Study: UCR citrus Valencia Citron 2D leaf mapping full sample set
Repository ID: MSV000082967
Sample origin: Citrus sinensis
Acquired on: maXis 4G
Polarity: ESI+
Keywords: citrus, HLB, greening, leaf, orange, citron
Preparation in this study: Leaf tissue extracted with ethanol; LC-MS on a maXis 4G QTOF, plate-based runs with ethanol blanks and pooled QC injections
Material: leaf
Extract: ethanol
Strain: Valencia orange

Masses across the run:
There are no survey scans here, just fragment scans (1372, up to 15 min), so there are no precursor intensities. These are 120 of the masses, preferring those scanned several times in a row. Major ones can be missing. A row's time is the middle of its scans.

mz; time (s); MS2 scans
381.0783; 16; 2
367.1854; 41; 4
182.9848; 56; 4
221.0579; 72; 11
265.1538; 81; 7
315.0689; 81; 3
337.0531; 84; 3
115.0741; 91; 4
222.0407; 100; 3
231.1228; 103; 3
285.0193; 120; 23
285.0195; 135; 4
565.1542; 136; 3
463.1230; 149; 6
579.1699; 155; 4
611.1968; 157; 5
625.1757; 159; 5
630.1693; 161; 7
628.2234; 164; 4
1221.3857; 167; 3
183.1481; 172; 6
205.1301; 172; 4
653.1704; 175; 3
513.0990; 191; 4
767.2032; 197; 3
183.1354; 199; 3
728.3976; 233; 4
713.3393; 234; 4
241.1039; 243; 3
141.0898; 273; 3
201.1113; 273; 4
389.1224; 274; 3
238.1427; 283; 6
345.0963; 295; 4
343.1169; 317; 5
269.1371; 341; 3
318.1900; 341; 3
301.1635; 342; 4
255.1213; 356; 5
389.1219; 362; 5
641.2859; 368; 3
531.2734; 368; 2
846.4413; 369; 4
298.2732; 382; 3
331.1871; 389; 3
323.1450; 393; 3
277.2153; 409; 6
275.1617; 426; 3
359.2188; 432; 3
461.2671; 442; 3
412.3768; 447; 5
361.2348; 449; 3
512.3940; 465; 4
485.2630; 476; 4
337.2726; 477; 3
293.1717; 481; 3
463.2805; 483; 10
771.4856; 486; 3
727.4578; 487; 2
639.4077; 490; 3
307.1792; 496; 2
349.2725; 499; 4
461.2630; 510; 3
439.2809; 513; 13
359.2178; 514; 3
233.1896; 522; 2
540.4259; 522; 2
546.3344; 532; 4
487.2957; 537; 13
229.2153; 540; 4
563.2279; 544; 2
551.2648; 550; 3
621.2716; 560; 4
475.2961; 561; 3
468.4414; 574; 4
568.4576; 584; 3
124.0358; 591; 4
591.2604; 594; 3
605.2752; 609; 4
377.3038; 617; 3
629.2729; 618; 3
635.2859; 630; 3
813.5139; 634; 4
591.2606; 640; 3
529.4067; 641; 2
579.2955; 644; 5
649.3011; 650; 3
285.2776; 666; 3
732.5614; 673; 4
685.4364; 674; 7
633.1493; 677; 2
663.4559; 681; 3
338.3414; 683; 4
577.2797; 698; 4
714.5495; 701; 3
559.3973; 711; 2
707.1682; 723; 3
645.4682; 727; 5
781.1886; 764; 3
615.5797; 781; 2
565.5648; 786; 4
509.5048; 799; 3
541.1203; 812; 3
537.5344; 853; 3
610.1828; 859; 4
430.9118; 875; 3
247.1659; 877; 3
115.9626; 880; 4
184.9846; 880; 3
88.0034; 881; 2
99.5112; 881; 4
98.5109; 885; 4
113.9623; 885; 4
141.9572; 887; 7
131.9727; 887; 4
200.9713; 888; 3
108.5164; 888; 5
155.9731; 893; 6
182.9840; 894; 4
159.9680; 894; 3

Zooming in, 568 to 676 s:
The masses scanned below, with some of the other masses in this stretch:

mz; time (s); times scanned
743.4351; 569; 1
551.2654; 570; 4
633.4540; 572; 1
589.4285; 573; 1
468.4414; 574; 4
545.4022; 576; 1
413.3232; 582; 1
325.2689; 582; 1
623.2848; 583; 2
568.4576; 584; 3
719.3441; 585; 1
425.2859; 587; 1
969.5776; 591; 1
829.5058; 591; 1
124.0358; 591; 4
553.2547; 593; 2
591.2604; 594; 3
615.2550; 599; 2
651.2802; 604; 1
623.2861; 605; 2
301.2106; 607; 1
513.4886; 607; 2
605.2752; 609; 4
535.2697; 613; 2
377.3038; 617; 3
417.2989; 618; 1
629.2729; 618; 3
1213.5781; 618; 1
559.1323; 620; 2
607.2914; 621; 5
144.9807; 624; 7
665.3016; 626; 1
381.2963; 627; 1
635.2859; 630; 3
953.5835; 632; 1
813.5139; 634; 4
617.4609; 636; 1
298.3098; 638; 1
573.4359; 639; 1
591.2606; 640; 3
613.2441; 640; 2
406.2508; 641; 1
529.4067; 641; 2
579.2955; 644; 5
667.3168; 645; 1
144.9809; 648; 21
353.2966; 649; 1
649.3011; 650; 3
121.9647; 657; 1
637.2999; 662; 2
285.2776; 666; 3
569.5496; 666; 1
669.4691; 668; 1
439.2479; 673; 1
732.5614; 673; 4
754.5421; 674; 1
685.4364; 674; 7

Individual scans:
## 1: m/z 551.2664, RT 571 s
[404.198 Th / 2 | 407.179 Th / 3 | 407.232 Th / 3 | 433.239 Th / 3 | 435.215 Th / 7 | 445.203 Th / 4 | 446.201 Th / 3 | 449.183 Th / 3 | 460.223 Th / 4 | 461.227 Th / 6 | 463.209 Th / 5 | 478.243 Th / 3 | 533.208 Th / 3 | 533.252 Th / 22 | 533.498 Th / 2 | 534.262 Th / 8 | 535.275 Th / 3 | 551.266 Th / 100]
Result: Ion C31H32FN8O+; neutral C31H31FN8O, RDBE 20; structure open.
Annotated peaks:
m/z 435.215 C28H27N4O+ (loss of C3H5FN4)
m/z 445.203 C29H25N4O+ (loss of C2H7FN4)
m/z 449.183 C25H21N8O+ (loss of C6H11F)
m/z 533.252 C31H30FN8+ (loss of H2O)
m/z 551.266 precursor

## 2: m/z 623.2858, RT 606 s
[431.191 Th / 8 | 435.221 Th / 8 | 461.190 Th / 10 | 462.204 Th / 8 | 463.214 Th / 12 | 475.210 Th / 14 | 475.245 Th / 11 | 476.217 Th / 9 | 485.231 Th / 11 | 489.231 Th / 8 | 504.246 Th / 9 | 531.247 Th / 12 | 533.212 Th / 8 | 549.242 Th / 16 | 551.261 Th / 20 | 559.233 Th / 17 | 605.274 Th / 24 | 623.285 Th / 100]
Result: Tentative composition C36H39N4O6+. Confidence 0.62. Class: Tetrapyrroles and derivatives.
Possible structures for C36H38N4O6 [M+H]+ (probability):
COC(=O)CCC1=C(C)c2cc3[nH]c(cc4[nH]c(cc5nc(cc1n2)C(CCC(=O)OC)=C5C)c(C1CO1)c4C)c(C1CO1)c3C, p=9%
COC(=O)CCC1=C(C)C2=NC1=CC1=NC(=CC3=NC(=Cc4[nH]c(c(=C(C)O)c4C)=C2)C(C(C)=O)=C3C)C(C)=C1CCC(=O)OC, p=8%
COC(=O)CCC1=C(C)c2cc3[nH]c(cc4nc(cc5[nH]c(cc1n2)c(CCC(=O)OC)c5C)C(C1CO1)=C4C)c(C1CO1)c3C, p=7%
COC(=O)CCc1c(C)c2cc3nc(cc4nc(cc5[nH]c(cc1[nH]2)c(CCC(=O)OC)c5C)C(CC=O)=C4C)C(CC=O)=C3C, p=5%
none of these, p=71%
Annotated peaks:
m/z 431.191 C21H27N4O6+ (loss of C15H12)
m/z 435.221 C21H31N4O6+ (loss of C15H8)
m/z 504.246 C29H34N3O5+ (loss of C7H5NO)
m/z 531.247 C31H35N2O6+ (loss of C5H4N2)
m/z 533.212 C32H29N4O4+ (loss of C4H10O2)
m/z 551.261 C33H35N4O4+ (loss of C3H4O2)
m/z 559.233 C34H31N4O4+
m/z 605.274 C36H37N4O5+ (loss of H2O)
m/z 623.285 precursor

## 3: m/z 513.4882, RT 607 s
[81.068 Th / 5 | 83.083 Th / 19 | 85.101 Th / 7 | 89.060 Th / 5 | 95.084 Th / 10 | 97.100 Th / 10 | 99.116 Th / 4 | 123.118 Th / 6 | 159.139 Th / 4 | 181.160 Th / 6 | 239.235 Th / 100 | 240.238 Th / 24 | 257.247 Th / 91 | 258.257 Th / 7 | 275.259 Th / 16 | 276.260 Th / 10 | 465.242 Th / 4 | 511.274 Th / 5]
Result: The ion is C32H65O4+. Confidence 0.96.
Annotated peaks:
m/z 85.101 C6H13+
m/z 95.084 C7H11+
m/z 97.100 C7H13+
m/z 123.118 C9H15+
m/z 181.160 C12H21O+
m/z 239.235 C16H31O+
m/z 257.247 C16H33O2+
m/z 275.259 C16H35O3+

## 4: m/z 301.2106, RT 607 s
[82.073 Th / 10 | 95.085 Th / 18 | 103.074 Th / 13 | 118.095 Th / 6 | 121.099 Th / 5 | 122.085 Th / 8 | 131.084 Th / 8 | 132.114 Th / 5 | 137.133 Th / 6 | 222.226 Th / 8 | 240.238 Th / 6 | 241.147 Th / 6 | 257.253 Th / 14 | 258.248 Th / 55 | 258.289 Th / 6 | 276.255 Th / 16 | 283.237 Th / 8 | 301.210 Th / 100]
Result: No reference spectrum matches. Formula: undetermined.

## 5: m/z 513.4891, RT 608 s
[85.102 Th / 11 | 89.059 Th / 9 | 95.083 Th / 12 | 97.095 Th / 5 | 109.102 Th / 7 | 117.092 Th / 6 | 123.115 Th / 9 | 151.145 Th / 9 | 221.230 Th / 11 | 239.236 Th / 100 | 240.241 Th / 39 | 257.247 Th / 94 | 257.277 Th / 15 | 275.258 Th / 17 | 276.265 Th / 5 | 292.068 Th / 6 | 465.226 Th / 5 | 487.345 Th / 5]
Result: The ion is C32H65O4+. Confidence 0.99.
Annotated peaks:
m/z 85.102 C6H13+
m/z 109.102 C8H13+
m/z 117.092 C6H13O2+
m/z 239.236 C16H31O+
m/z 257.247 C16H33O2+
m/z 275.258 C16H35O3+

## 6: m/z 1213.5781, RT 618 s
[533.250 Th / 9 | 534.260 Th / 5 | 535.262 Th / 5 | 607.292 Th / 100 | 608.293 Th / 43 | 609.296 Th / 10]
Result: Tentative composition C72H77N8O10+. Much of the strong signal is not assigned to this ion.

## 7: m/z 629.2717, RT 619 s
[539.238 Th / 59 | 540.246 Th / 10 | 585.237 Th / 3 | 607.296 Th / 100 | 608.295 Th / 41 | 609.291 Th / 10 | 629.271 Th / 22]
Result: Tentative composition C36H38N4NaO5+. A better scan would help confirm this. Much of the strong signal is not assigned to this ion.

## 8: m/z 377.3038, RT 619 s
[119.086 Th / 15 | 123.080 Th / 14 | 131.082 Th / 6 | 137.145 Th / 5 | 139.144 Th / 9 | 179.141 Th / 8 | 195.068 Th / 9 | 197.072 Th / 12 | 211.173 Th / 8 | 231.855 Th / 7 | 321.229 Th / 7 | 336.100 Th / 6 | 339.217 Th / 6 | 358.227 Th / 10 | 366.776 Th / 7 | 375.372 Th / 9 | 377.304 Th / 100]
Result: Tentative composition C24H41O3+. A better scan would help confirm this.

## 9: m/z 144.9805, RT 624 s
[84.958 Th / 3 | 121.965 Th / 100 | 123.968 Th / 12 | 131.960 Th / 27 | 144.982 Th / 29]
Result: Tentative composition C2H7ClO3P+. A better scan would help confirm this. Much of the strong signal is not assigned to this ion.

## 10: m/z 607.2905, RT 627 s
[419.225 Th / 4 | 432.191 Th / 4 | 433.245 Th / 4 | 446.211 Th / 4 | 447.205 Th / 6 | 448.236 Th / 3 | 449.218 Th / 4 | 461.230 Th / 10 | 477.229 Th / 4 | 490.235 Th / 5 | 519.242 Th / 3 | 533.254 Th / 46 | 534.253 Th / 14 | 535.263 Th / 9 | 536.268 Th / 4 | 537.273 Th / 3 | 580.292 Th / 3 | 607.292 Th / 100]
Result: Tentative composition C36H39N4O5+. A better scan would help confirm this. Confidence 0.72.
Possible structures for C36H38N4O5 [M+H]+ (probability):
C=CC1=C(C)C2=NC1=CC1=NC(=CC3=NC(=Cc4[nH]c(c(=C(C)O)c4C)=C2)C(C)=C3CCC(=O)OC)C(CCC(=O)OC)=C1C, p=13%
C=CC1=C(C)C2=NC1=Cc1[nH]c(c(=C(C)O)c1C)=CC1=NC(=CC3=NC(=C2)C(C)=C3CCC(=O)OC)C(CCC(=O)OC)=C1C, p=12%
C=Cc1c(C)c2cc3[nH]c(c(C)c3C=C)c(=O)c3nc(cc4[nH]c(cc1[nH]2)c(C)c4CCC(=O)OC)C(CCC(=O)OC)=C3C, p=7%
C=Cc1c(C)c2cc3nc(cc4[nH]c(cc5nc(cc1[nH]2)C1(C)OC51C=C)c(C)c4CCC(=O)OC)C(CCC(=O)OC)=C3C, p=6%
C=CC1=C(C)C2=NC1=CC1=C(O)C(C)(C=C)C(=CC3=NC(=CC4=NC(=C2)C(C)=C4CCC(=O)OC)C(CCC(=O)OC)=C3C)N1, p=4%
none of these, p=58%
Annotated peaks:
m/z 432.191 C25H26N3O4+ (loss of C11H13NO)
m/z 446.211 C31H28NO2+ (loss of C5H11N3O3)
m/z 447.205 C30H27N2O2+ (loss of C6H12N2O3)
m/z 448.236 C30H30N3O+ (loss of C6H9NO4)
m/z 533.254 C33H33N4O3+ (loss of C3H6O2)
m/z 537.273 C34H37N2O4+ (loss of C2H2N2O)
m/z 607.292 precursor

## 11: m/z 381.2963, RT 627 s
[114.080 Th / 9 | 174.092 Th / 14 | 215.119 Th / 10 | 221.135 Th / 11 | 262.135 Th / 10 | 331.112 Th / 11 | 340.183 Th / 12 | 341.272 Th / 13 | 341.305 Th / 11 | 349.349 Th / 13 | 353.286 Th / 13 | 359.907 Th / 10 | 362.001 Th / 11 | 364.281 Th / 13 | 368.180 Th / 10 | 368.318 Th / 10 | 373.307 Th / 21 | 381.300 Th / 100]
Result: Tentative composition C21H42NaO4+. A better scan would help confirm this.

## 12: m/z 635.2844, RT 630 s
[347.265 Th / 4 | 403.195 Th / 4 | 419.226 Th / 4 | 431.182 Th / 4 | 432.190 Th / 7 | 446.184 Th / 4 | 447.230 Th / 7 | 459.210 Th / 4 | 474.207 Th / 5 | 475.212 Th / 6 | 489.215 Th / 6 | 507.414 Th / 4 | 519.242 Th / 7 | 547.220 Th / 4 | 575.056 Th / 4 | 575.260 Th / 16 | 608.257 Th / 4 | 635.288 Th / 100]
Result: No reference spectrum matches. Formula: undetermined. Mass differences fit C2H4O2 to 575.260.

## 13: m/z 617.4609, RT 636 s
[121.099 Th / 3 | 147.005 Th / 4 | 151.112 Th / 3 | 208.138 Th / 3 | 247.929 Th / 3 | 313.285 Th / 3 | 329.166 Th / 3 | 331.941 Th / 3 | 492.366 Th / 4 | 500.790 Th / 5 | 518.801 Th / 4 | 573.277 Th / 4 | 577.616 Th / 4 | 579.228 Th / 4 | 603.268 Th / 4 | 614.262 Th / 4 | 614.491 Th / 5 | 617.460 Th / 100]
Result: Tentative composition C32H66NaO9+. Another ion of the same compound would help confirm this.

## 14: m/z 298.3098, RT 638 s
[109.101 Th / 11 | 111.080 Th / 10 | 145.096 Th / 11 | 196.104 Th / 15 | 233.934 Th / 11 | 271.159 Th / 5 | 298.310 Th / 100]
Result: Tentative composition C19H40NO+. A better scan would help confirm this.

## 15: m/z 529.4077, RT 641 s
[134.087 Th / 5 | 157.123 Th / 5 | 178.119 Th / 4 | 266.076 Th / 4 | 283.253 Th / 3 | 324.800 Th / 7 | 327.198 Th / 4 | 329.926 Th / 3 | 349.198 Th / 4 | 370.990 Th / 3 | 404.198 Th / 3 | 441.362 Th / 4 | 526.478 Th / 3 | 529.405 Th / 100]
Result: Tentative composition C28H58NaO7+. Another ion of the same compound would help confirm this.

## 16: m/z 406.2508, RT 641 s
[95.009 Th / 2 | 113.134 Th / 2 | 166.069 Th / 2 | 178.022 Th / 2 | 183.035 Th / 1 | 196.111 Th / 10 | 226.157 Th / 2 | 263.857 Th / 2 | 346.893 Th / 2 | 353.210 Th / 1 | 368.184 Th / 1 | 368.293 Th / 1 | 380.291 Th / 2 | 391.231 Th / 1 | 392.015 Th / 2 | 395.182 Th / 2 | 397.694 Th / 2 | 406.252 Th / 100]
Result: Tentatively diAMS, CC(C)(c1ccccc1)c1ccc(Nc2ccc(C(C)(C)c3ccccc3)cc2)cc1 or a related isomer (C30H31N, [M+H]+).

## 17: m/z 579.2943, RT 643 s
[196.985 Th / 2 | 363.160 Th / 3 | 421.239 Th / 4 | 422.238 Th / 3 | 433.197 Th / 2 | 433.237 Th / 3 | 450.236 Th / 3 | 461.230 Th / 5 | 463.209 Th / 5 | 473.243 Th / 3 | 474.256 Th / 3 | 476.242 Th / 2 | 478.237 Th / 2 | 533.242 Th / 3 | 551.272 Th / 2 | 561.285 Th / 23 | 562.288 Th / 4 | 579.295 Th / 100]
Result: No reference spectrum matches. Ranked ion formulas (unconfirmed): C35H39N4O4+, score 0.12. Mass differences fit H2O to 561.285, C6H10O4 to 433.237.

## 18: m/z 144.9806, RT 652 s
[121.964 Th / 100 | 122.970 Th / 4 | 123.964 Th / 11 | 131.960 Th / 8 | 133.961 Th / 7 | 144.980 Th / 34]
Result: Likely inorganic or metal-containing ion. Confidence 0.80.

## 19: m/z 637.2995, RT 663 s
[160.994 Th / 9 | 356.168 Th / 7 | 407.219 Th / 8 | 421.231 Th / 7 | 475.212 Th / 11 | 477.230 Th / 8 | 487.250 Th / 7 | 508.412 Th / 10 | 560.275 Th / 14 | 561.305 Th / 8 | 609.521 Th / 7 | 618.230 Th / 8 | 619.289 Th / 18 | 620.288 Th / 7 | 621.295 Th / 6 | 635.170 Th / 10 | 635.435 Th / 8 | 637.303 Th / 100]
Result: Tentative composition C37H41N4O6+. A better scan would help confirm this. Confidence 0.79.
Annotated peaks:
m/z 421.231 C22H33N2O6+
m/z 619.289 C37H39N4O5+ (loss of H2O)
m/z 637.303 precursor

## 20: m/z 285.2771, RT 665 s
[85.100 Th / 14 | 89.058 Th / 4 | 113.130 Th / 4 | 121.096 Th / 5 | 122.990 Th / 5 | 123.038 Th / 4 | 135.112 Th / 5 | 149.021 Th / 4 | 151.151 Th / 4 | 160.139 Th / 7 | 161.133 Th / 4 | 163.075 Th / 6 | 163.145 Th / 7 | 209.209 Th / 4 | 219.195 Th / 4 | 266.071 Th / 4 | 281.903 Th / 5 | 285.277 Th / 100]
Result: The ion is C18H37O2+. A better scan would help confirm this.

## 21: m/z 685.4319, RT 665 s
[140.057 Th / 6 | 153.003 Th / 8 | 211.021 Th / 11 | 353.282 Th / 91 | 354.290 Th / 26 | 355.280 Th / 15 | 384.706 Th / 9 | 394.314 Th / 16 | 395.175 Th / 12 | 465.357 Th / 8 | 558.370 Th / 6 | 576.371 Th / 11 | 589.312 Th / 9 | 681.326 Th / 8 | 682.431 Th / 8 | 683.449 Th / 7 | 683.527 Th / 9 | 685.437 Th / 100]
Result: Tentatively Tris(2,4-di-tert-butylphenyl)phosphate, CC(C)(C)c1ccc(OP(=O)(Oc2ccc(C(C)(C)C)cc2C(C)(C)C)Oc2ccc(C(C)(C)C)cc2C(C)(C)C)c(C(C)(C)C)c1 or a related isomer (C42H63O4P, [M+Na]+). Another ion of the same compound would help confirm this. Confidence 0.62.

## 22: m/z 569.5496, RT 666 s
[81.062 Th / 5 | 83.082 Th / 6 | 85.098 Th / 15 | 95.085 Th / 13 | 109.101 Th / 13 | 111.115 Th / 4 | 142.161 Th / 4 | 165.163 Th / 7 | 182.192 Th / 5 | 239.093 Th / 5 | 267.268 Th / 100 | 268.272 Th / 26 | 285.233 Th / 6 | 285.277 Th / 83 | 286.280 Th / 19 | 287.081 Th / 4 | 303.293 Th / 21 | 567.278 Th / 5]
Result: The ion is C36H73O4+. A better scan would help confirm this. Confidence 0.95.
Annotated peaks:
m/z 95.085 C7H11+
m/z 109.101 C8H13+
m/z 111.115 C8H15+
m/z 165.163 C12H21+
m/z 267.268 C18H35O+
m/z 285.277 C18H37O2+

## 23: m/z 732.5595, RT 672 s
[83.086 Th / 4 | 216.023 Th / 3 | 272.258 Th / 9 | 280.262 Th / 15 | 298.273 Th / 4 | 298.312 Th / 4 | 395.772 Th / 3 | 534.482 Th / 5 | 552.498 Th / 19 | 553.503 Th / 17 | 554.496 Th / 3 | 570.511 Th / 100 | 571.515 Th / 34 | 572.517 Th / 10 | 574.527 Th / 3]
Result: C40H78NO10+; most likely C40H77NO10 as [M+H]+. No structure assigned. Confidence 0.95. Class: Sphingolipids.
Annotated peaks:
m/z 83.086 C6H11+
m/z 272.258 C16H34NO2+
m/z 280.262 C18H34NO+
m/z 298.273 C18H36NO2+
m/z 552.498 C34H66NO4+ (loss of C6H12O6)
m/z 570.511 C34H68NO5+ (loss of C6H10O5)

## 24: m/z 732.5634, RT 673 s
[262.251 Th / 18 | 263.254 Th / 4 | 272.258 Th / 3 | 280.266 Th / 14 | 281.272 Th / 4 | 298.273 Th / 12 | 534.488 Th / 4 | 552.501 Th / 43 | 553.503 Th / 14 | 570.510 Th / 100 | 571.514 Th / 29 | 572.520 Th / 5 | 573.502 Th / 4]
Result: C40H78NO10+; most likely C40H77NO10 as [M+H]+. No structure assigned. Confidence 0.95. Class: Sphingolipids.
Annotated peaks:
m/z 262.251 C18H32N+
m/z 298.273 C18H36NO2+
m/z 534.488 C34H64NO3+ (loss of C6H14O7)
m/z 552.501 C34H66NO4+ (loss of C6H12O6)
m/z 570.510 C34H68NO5+ (loss of C6H10O5)

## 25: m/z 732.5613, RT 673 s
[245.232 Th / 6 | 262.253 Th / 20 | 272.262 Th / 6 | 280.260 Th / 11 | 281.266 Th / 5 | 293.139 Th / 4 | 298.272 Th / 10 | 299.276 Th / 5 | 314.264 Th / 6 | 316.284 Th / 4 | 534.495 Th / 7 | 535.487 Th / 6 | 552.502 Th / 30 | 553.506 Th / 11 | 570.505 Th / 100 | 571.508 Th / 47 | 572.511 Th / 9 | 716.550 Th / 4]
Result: C40H78NO10+; most likely C40H77NO10 as [M+H]+. No structure assigned. Confidence 0.96. Class: Sphingolipids.
Annotated peaks:
m/z 262.253 C18H32N+
m/z 293.139 C16H21O5+
m/z 298.272 C18H36NO2+
m/z 316.284 C18H38NO3+
m/z 535.487 C38H63O+
m/z 552.502 C34H66NO4+ (loss of C6H12O6)
m/z 570.505 C34H68NO5+ (loss of C6H10O5)

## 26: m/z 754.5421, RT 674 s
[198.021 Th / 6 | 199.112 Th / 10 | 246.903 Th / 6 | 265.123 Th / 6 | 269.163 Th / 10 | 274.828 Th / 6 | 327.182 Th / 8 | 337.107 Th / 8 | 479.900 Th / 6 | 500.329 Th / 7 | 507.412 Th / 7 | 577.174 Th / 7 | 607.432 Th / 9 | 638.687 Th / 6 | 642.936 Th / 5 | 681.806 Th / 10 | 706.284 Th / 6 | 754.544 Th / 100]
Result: Comes out with scan 23, and the two masses fit one molecule, C40H77NO10, as [M+H]+ there and [M+Na]+ here. So this ion is probably C40H77NNaO10+.

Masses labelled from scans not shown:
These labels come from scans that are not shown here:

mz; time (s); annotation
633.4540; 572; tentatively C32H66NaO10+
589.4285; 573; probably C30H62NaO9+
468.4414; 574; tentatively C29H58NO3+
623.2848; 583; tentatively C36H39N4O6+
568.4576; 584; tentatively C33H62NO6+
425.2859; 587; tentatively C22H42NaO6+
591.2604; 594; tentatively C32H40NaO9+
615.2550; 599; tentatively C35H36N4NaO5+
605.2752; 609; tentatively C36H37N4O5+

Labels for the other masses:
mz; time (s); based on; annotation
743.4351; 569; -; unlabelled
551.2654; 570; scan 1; C31H32FN8O+
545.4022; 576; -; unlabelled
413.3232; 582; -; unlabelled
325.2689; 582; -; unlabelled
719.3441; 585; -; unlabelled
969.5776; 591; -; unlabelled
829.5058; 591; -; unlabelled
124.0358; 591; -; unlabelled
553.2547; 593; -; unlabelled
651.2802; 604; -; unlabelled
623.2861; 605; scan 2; tentatively C36H39N4O6+
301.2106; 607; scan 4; unlabelled
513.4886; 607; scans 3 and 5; C32H65O4+
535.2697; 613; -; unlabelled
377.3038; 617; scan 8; tentatively C24H41O3+
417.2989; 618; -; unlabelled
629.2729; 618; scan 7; tentatively C36H38N4NaO5+ (the spectrum may be mixed)
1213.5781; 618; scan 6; tentatively C72H77N8O10+ (the spectrum may be mixed)
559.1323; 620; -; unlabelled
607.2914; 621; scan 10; tentatively C36H39N4O5+
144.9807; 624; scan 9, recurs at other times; tentatively C2H7ClO3P+ (the spectrum may be mixed) (perhaps background, or a peak's tail)
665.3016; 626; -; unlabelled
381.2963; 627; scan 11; tentatively C21H42NaO4+
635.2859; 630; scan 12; unlabelled
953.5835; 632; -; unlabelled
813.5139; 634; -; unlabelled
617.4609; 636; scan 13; tentatively C32H66NaO9+
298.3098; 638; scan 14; tentatively C19H40NO+
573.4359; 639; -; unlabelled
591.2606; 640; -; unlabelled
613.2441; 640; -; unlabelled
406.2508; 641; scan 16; tentatively diAMS or an isomer, C30H31N [M+H]+, usually a lab contaminant
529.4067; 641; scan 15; tentatively C28H58NaO7+
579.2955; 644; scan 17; unlabelled
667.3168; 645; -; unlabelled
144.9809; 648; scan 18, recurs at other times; probably an inorganic or metal-containing ion (perhaps background, or a peak's tail)
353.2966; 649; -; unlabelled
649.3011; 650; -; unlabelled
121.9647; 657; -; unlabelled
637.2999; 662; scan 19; tentatively C37H41N4O6+
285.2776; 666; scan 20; probably C18H37O2+
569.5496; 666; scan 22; probably C36H73O4+
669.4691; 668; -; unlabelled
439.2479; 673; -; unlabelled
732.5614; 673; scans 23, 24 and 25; probably C40H77NO10 [M+H]+
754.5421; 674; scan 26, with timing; probably [M+Na]+ of the molecule that gives 732.5614 (C40H77NO10)
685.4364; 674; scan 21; tentatively Tris(2,4-di-tert-butylphenyl)phosphate or an isomer, C42H63O4P [M+Na]+, usually a lab contaminant

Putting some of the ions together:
- At 673 s, 2 masses probably come from one molecule, C40H77NO10: 732.5614 [M+H]+ and 754.5421 [M+Na]+.